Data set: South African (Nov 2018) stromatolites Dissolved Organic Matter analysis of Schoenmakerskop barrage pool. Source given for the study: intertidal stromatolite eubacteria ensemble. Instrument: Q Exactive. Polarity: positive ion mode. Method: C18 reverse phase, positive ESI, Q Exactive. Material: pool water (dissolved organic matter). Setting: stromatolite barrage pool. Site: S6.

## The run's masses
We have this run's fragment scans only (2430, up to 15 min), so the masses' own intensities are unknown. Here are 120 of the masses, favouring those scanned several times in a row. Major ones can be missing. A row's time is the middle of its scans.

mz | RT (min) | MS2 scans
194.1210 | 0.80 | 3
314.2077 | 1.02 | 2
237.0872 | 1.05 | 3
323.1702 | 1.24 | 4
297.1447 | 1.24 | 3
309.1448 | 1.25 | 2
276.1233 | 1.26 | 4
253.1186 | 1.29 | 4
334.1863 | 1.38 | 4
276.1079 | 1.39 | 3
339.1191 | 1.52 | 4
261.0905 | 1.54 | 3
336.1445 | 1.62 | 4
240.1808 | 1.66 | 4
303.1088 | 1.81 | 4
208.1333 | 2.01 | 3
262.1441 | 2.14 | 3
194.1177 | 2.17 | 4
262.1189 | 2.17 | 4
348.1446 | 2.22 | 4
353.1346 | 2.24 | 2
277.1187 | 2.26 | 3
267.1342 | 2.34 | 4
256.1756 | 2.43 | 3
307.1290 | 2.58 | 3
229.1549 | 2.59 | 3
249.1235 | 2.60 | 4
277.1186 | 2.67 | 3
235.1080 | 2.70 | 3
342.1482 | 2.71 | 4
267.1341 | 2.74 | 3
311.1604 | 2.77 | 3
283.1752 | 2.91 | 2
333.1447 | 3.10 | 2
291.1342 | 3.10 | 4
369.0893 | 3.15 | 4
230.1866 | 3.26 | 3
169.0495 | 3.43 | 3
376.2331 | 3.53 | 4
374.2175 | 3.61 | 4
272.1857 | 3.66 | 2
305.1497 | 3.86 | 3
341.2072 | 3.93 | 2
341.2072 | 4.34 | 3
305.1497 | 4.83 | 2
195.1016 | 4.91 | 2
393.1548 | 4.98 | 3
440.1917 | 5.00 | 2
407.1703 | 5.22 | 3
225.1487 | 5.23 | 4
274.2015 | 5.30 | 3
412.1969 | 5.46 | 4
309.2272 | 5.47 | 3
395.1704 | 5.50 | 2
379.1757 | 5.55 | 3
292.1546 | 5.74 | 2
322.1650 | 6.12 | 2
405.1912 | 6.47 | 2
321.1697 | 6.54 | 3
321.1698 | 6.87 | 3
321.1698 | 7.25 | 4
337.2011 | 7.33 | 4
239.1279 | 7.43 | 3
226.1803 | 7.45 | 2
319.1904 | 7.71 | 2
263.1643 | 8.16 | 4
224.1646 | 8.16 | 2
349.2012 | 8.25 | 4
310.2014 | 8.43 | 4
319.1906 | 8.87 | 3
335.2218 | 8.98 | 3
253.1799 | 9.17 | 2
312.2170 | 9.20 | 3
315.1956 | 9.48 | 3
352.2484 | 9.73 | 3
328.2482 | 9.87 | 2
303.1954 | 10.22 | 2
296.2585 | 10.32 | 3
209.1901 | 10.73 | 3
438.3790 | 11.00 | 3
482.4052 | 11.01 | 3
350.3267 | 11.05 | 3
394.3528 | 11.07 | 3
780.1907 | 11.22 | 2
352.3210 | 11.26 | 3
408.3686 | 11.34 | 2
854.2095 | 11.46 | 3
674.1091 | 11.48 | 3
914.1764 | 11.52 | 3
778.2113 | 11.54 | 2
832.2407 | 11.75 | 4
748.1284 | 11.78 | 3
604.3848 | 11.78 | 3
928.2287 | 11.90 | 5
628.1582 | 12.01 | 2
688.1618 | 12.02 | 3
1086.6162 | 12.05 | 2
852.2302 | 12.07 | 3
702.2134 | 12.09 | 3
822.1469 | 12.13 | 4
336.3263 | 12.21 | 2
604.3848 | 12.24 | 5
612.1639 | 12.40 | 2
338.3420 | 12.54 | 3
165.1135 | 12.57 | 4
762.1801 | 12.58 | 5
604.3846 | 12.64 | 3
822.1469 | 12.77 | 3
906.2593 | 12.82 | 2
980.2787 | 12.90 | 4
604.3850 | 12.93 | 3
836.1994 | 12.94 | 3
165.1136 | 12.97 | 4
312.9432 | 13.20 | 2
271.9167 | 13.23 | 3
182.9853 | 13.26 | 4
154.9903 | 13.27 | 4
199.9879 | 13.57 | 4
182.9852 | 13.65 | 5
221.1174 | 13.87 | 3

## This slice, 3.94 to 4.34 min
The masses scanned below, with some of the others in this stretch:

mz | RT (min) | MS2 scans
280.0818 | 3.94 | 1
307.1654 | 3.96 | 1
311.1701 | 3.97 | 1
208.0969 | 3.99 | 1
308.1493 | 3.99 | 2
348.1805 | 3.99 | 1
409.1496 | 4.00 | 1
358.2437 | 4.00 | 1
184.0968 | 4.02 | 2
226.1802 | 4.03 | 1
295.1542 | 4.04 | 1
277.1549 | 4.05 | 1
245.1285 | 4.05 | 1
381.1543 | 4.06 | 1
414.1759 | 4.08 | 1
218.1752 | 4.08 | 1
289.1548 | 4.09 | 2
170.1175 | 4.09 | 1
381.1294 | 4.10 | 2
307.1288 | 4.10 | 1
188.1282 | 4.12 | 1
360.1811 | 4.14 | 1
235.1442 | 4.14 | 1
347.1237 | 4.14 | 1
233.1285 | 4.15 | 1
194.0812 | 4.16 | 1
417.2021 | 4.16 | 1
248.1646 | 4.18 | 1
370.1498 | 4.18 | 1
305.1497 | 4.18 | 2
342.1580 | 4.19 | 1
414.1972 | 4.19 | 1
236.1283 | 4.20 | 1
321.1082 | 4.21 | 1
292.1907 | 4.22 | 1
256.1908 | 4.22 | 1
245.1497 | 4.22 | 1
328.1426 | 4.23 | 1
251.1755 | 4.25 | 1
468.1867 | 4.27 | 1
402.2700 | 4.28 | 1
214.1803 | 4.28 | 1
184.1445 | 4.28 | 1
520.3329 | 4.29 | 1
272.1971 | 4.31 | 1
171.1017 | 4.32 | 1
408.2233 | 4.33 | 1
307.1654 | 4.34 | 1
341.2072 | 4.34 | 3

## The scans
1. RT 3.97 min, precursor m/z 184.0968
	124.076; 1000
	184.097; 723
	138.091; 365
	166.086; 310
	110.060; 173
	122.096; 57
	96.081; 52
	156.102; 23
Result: C9H14NO3+; most likely C9H13NO3 as [M+H]+. No structure assigned.
Ranked candidates for C9H13NO3 [M+H]+:
- CC1(C)OC(=O)C2C(=O)NCCC21: 0.07
- O=C(O)CC12CCCN1C(=O)CC2 (in silico): 0.04
- none of these: 0.89
Annotated peaks:
- 184.097: precursor
- 166.086: C9H12NO2+ (H2O lost)
- 138.091: C8H12NO+ (CH2O2 lost)
- 124.076: C7H10NO+ (C2H4O2 lost)
- 122.096: C8H12N+ (CH2O3 lost)
- 110.060: C6H8NO+ (C3H6O2 lost)
- 96.081: C6H10N+ (C3H4O3 lost)

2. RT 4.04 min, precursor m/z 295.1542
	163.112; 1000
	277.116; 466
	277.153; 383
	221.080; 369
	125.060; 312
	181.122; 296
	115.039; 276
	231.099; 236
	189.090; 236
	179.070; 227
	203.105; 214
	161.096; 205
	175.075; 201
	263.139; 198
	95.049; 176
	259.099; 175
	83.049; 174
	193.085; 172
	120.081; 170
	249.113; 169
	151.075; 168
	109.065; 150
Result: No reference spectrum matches. Formula: undetermined. Neutral losses: C2H6O to 249.113, C5H8O4 to 163.112. Low-mass fragments fit 163.112 C11H15O+, 151.075 C9H11O2+, 125.060 C7H9O2+, 120.081 C8H10N+, 115.039 C5H7O3+, 109.065 C7H9O+, 95.049 C6H7O+, 83.049 C5H7O+. Often a marker: 120.081 (phenylalanine immonium); isomers are possible.

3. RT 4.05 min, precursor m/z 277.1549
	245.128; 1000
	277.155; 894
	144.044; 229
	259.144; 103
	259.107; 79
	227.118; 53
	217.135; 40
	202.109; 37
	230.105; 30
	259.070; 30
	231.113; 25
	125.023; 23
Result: Best ion formula, uncertain: C15H21N2O3+.
Annotated peaks:
- 277.155: precursor
- 259.144: C15H19N2O2+ (H2O lost)
- 245.128: C14H17N2O2+ (CH4O lost)
- 227.118: C14H15N2O+
- 144.044: C9H6NO+

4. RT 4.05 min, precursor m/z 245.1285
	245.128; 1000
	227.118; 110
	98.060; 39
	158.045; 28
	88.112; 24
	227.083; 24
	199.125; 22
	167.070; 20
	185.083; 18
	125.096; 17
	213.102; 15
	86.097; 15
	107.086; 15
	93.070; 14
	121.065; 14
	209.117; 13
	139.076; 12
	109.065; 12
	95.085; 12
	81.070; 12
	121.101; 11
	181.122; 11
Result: Ion formula C14H17N2O2+; adduct and structure open.
Annotated peaks:
- 245.128: precursor
- 227.118: C14H15N2O+ (H2O lost)
- 213.102: C13H13N2O+ (CH4O lost)
- 185.083: C12H11NO+•
- 139.076: C8H11O2+
- 125.096: C8H13O+
- 121.065: C8H9O+
- 109.065: C7H9O+
- 107.086: C8H11+
- 98.060: C5H8NO+
- 95.085: C7H11+
- 93.070: C7H9+
- 86.097: C5H12N+
- 81.070: C6H9+

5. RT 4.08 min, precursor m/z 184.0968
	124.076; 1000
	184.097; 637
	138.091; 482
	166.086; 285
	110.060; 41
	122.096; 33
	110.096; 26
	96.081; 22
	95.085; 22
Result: C9H14NO3+; most likely C9H13NO3 as [M+H]+. No structure assigned.
Ranked candidates for C9H13NO3 [M+H]+:
- CC1(C)OC(=O)C2C(=O)NCCC21: 0.07
- O=C(O)CC12CCCN1C(=O)CC2 (in silico): 0.04
- none of these: 0.89
Annotated peaks:
- 184.097: precursor
- 166.086: C9H12NO2+ (H2O lost)
- 138.091: C8H12NO+ (CH2O2 lost)
- 124.076: C7H10NO+ (C2H4O2 lost)
- 110.060: C6H8NO+ (C3H6O2 lost)

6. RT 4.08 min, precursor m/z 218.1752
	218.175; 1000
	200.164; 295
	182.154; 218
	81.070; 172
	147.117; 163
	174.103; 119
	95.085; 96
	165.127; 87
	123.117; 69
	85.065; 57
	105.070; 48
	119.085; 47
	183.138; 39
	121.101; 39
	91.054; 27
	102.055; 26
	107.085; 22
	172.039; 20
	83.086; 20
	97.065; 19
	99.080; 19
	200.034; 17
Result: Ion formula C11H24NO3+; adduct and structure open.
Annotated peaks:
- 218.175: precursor
- 200.164: C11H22NO2+ (H2O lost)
- 183.138: C11H19O2+ (H2O + NH3 lost)
- 182.154: C11H20NO+ (2 H2O lost)
- 165.127: C11H17O+ (2 H2O + NH3 lost)
- 147.117: C11H15+
- 123.117: C9H15+
- 119.085: C9H11+
- 107.085: C8H11+
- 105.070: C8H9+
- 102.055: C4H8NO2+
- 99.080: C6H11O+
- 97.065: C6H9O+
- 95.085: C7H11+
- 91.054: C7H7+
- 85.065: C5H9O+
- 83.086: C6H11+
- 81.070: C6H9+

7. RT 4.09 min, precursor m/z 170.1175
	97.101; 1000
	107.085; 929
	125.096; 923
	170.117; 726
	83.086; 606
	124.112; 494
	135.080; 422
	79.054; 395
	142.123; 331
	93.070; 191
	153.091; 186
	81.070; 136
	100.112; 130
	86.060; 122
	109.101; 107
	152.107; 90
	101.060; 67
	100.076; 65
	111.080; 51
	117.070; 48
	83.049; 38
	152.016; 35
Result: Ion formula C9H16NO2+; adduct and structure open.
Annotated peaks:
- 170.117: precursor
- 153.091: C9H13O2+ (NH3 lost)
- 152.107: C9H14NO+ (H2O lost)
- 142.123: C8H16NO+ (CO lost)
- 135.080: C9H11O+ (H2O + NH3 lost)
- 125.096: C8H13O+ (CH3NO lost)
- 124.112: C8H14N+ (CH2O2 lost)
- 117.070: C9H9+ (2 H2O + NH3 lost)
- 111.080: C7H11O+ (C2H5NO lost)
- 109.101: C8H13+ (CH3NO2 lost)
- 107.085: C8H11+ (CH5NO2 lost)
- 101.060: C5H9O2+ (C4H7N lost)
- 100.112: C6H14N+ (C3H2O2 lost)
- 100.076: C5H10NO+ (C4H6O lost)
- 97.101: C7H13+ (C2H3NO2 lost)
- 93.070: C7H9+ (C2H7NO2 lost)
- 86.060: C4H8NO+ (C5H8O lost)
- 83.086: C6H11+ (C3H5NO2 lost)
- 81.070: C6H9+ (C3H7NO2 lost)
- 79.054: C6H7+ (C3H9NO2 lost)

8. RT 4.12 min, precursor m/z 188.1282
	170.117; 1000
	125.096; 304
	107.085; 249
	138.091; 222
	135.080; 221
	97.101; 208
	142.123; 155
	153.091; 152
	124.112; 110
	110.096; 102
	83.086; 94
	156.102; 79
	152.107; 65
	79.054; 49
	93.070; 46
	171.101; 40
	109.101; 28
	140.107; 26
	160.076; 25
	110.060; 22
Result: [M+H]+ of C9H17NO3; best candidate, uncertain: 9-amino-9-oxononanoic acid, NC(=O)CCCCCCCC(=O)O.
Ranked candidates for C9H17NO3 [M+H]+:
- 9-amino-9-oxononanoic acid, NC(=O)CCCCCCCC(=O)O: 0.52
- 8-amino-7-oxononanoic acid, CC(N)C(=O)CCCCCC(=O)O: 0.07
- 8-amino-2-methyl-8-oxooctanoic acid, CC(CCCCCC(N)=O)C(=O)O: 0.05
- none of these: 0.36
Annotated peaks:
- 170.117: C9H16NO2+ (H2O lost)
- 156.102: C8H14NO2+ (CH4O lost)
- 153.091: C9H13O2+ (H2O + NH3 lost)
- 152.107: C9H14NO+ (2 H2O lost)
- 142.123: C8H16NO+ (CH2O2 lost)
- 138.091: C8H12NO+
- 135.080: C9H11O+ (2 H2O + NH3 lost)
- 125.096: C8H13O+ (CH5NO2 lost)
- 124.112: C8H14N+ (CH2O2 + H2O lost)
- 110.096: C7H12N+ (C2H6O3 lost)
- 107.085: C8H11+
- 97.101: C7H13+ (C2H5NO3 lost)
- 93.070: C7H9+
- 83.086: C6H11+
- 79.054: C6H7+

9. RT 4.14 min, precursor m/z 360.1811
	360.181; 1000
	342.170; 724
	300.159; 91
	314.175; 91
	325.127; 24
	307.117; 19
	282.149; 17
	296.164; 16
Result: Ion formula C20H26NO5+; adduct and structure open.
Annotated peaks:
- 360.181: precursor
- 342.170: C20H24NO4+ (H2O lost)
- 314.175: C19H24NO3+ (CH2O2 lost)
- 300.159: C18H22NO3+ (C2H4O2 lost)

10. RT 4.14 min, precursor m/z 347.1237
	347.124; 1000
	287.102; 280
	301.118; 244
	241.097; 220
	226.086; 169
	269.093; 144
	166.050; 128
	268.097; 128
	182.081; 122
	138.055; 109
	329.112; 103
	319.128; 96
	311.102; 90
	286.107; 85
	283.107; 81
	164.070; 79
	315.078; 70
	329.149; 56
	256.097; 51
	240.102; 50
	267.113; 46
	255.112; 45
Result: C17H19N2O6+; most likely C17H18N2O6 as [M+H]+. No structure assigned.
Annotated peaks:
- 347.124: precursor
- 319.128: C16H19N2O5+ (CO lost)
- 311.102: C17H15N2O4+ (2 H2O lost)
- 301.118: C16H17N2O4+ (CH2O2 lost)
- 287.102: C15H15N2O4+ (C2H4O2 lost)
- 286.107: C16H16NO4+ (CH3NO2 lost)
- 283.107: C16H15N2O3+ (CH2O2 + H2O lost)
- 269.093: C15H13N2O3+ (C2H6O3 lost)
- 268.097: C16H14NO3+ (CH5NO3 lost)
- 267.113: C16H15N2O2+ (CH4O4 lost)
- 256.097: C15H14NO3+ (C2H5NO3 lost)
- 255.112: C15H15N2O2+ (C2H4O4 lost)
- 241.097: C14H13N2O2+
- 240.102: C15H14NO2+
- 226.086: C14H12NO2+
- 182.081: C9H12NO3+
- 166.050: C8H8NO3+
- 164.070: C9H10NO2+
- 138.055: C7H8NO2+

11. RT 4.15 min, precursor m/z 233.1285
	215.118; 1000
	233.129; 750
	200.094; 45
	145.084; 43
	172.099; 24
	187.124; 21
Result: C13H17N2O2+; most likely C13H16N2O2 as [M+H]+. No structure assigned.
Annotated peaks:
- 233.129: precursor
- 215.118: C13H15N2O+ (H2O lost)

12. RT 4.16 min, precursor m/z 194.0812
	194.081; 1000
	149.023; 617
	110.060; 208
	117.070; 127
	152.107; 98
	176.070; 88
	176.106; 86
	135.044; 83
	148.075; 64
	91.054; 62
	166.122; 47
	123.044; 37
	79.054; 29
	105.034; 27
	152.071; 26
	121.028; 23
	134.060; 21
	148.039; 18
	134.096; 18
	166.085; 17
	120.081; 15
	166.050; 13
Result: C10H12NO3+; most likely C10H11NO3 as [M+H]+. No structure assigned.
Annotated peaks:
- 194.081: precursor
- 176.070: C10H10NO2+ (H2O lost)
- 152.071: C8H10NO2+ (C2H2O lost)
- 149.023: C8H5O3+ (C2H7N lost)
- 148.075: C9H10NO+ (CH2O2 lost)
- 135.044: C8H7O2+ (C2H5NO lost)
- 123.044: C7H7O2+ (C3H5NO lost)
- 117.070: C9H9+ (CH3NO3 lost)
- 110.060: C6H8NO+ (C4H4O2 lost)
- 105.034: C7H5O+ (C3H7NO2 lost)
- 91.054: C7H7+
- 79.054: C6H7+

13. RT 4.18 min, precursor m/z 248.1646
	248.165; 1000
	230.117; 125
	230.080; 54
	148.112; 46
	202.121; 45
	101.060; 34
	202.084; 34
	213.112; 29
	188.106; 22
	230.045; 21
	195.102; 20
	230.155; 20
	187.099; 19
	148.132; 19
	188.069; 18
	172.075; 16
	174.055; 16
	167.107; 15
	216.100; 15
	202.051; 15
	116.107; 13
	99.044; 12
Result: Best ion formula, uncertain: C15H22NO2+.

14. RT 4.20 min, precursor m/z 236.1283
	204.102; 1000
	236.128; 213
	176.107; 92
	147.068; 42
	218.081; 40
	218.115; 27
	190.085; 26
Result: C13H18NO3+; most likely C13H17NO3 as [M+H]+. No structure assigned.
Annotated peaks:
- 236.128: precursor
- 204.102: C12H14NO2+ (CH4O lost)
- 176.107: C11H14NO+ (C2H4O2 lost)

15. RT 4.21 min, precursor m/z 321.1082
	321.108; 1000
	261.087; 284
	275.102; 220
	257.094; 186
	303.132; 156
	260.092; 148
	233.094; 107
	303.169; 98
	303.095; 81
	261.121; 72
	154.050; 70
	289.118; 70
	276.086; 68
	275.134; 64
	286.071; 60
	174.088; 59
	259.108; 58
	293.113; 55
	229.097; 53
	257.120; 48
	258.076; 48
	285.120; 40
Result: Ion formula C15H17N2O6+; adduct and structure open.
Annotated peaks:
- 321.108: precursor
- 293.113: C14H17N2O5+ (CO lost)
- 286.071: C15H12NO5+ (H2O + NH3 lost)
- 276.086: C14H14NO5+ (CH3NO lost)
- 275.102: C14H15N2O4+ (CH2O2 lost)
- 261.087: C13H13N2O4+ (C2H4O2 lost)
- 260.092: C14H14NO4+ (CH3NO2 lost)
- 259.108: C14H15N2O3+ (CH2O3 lost)
- 258.076: C14H12NO4+ (CH5NO2 lost)
- 229.097: C13H13N2O2+ (C2H4O4 lost)
- 154.050: C7H8NO3+

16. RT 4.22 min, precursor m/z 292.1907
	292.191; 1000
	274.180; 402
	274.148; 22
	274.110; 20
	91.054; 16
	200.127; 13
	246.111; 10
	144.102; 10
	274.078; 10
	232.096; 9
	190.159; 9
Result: C17H26NO3+; most likely C17H25NO3 as [M+H]+. No structure assigned.
Annotated peaks:
- 292.191: precursor
- 274.180: C17H24NO2+ (H2O lost)

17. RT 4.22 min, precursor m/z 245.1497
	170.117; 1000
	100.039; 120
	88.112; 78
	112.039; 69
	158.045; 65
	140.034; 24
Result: C11H21N2O4+; most likely C11H20N2O4 as [M+H]+. No structure assigned.
Ranked candidates for C11H20N2O4 [M+H]+:
- 2-[[4-(3-methylbutylamino)-4-oxobutanoyl]amino]acetic acid, CC(C)CCNC(=O)CCC(=O)NCC(=O)O: 0.43
- 2-[[4-oxo-4-(pentylamino)butanoyl]amino]acetic acid, CCCCCNC(=O)CCC(=O)NCC(=O)O: 0.32
- none of these: 0.25
Annotated peaks:
- 170.117: C9H16NO2+ (C2H5NO2 lost)
- 158.045: C6H8NO4+ (C5H13N lost)
- 112.039: C5H6NO2+
- 100.039: C4H6NO2+
- 88.112: C5H14N+

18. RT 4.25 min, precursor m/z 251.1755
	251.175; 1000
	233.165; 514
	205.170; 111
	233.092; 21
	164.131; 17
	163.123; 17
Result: C14H23N2O2+; most likely C14H22N2O2 as [M+H]+. No structure assigned.
Annotated peaks:
- 251.175: precursor
- 233.165: C14H21N2O+ (H2O lost)
- 205.170: C13H21N2+ (CH2O2 lost)

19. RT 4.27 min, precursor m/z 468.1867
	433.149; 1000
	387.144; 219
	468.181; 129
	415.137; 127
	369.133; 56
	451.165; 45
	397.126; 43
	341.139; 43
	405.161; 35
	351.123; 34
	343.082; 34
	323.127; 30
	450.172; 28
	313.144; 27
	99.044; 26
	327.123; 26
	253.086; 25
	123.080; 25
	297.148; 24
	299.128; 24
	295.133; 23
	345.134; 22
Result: C22H30NO10+; most likely C22H26O10 as [M+NH4]+. No structure assigned.
Annotated peaks:
- 468.181: precursor
- 433.149: C22H25O9+ (H2O + NH3 lost)
- 387.144: C21H23O7+
- 369.133: C21H21O6+
- 341.139: C20H21O5+

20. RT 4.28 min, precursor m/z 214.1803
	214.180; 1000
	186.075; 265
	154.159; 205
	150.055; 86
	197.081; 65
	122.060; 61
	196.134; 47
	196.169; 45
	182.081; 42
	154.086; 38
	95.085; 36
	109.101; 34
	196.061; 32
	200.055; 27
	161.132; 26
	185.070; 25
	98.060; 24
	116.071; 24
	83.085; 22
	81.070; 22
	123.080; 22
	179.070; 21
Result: C12H24NO2+; most likely C12H23NO2 as [M+H]+. No structure assigned.

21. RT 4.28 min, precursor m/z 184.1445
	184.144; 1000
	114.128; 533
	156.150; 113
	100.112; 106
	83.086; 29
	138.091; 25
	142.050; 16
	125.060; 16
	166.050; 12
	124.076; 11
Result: C9H18N3O+; most likely C9H17N3O as [M+H]+. No structure assigned.
Ranked candidates for C9H17N3O [M+H]+:
- CCCCCC1C(=O)N=C(N)N1C (in silico): 0.16
- none of these: 0.84
Annotated peaks:
- 184.144: precursor
- 156.150: C8H18N3+ (CO lost)
- 138.091: C8H12NO+ (CH6N2 lost)
- 114.128: C7H16N+ (C2H2N2O lost)
- 100.112: C6H14N+ (C3H4N2O lost)
- 83.086: C6H11+

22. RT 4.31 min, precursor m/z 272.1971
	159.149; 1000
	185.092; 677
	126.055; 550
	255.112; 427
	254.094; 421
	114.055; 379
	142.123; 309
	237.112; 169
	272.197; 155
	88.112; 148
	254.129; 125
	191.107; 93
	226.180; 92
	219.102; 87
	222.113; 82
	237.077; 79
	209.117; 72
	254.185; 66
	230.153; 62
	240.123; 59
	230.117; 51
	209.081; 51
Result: C13H26N3O3+; most likely C13H25N3O3 as [M+H]+. No structure assigned.
Annotated peaks:
- 272.197: precursor
- 185.092: C8H13N2O3+ (C5H13N lost)
- 159.149: C8H19N2O+
- 142.123: C8H16NO+
- 126.055: C6H8NO2+
- 114.055: C5H8NO2+
- 88.112: C5H14N+

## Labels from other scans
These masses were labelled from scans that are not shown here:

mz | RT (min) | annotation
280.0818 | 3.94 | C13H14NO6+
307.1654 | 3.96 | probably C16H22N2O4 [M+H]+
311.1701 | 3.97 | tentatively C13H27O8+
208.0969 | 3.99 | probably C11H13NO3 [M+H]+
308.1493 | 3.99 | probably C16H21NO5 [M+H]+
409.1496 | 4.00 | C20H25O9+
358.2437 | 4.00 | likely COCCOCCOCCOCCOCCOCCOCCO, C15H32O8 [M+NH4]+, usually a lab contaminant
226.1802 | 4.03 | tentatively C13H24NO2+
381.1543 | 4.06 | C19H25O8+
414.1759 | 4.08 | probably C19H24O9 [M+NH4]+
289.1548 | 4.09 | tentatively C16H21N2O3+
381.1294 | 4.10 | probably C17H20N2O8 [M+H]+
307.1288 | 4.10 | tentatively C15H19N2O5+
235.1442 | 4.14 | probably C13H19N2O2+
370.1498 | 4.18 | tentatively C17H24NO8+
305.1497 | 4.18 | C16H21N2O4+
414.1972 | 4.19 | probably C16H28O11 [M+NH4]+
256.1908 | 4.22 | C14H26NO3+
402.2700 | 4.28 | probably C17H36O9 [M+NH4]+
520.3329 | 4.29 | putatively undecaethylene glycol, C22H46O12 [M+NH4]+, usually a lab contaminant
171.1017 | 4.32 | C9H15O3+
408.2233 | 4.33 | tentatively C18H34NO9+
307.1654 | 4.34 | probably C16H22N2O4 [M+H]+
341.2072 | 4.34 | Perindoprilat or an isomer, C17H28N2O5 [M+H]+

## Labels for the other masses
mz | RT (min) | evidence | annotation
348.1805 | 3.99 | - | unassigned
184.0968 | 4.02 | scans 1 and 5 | probably C9H13NO3 [M+H]+
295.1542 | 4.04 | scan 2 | unassigned
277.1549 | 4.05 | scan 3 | tentatively C15H21N2O3+
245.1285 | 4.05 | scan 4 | C14H17N2O2+
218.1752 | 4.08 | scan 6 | C11H24NO3+
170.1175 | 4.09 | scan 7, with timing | probably [M+H-H2O]+ of the molecule that gives 188.1282 (tentatively 9-amino-9-oxononanoic acid)
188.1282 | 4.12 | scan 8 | tentatively 9-amino-9-oxononanoic acid, C9H17NO3 [M+H]+
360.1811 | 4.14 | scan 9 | C20H26NO5+
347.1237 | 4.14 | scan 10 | probably C17H18N2O6 [M+H]+
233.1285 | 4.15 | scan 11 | probably C13H16N2O2 [M+H]+
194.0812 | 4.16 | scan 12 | probably C10H11NO3 [M+H]+
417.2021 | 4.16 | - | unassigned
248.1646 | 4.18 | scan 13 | tentatively C15H22NO2+
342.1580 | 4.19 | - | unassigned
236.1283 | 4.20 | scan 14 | probably C13H17NO3 [M+H]+
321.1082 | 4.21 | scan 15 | C15H17N2O6+
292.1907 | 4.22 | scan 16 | probably C17H25NO3 [M+H]+
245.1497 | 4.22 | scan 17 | probably C11H20N2O4 [M+H]+
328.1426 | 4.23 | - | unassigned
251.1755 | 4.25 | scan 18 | probably C14H22N2O2 [M+H]+
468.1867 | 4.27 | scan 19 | probably C22H26O10 [M+NH4]+
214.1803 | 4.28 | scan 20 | probably C12H23NO2 [M+H]+
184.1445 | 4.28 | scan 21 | probably C9H17N3O [M+H]+
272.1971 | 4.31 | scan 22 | probably C13H25N3O3 [M+H]+

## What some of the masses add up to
- At 4.12 min, 2 masses probably come from one molecule, tentatively 9-amino-9-oxononanoic acid (C9H17NO3): 188.1282 [M+H]+ and 170.1175 [M+H-H2O]+.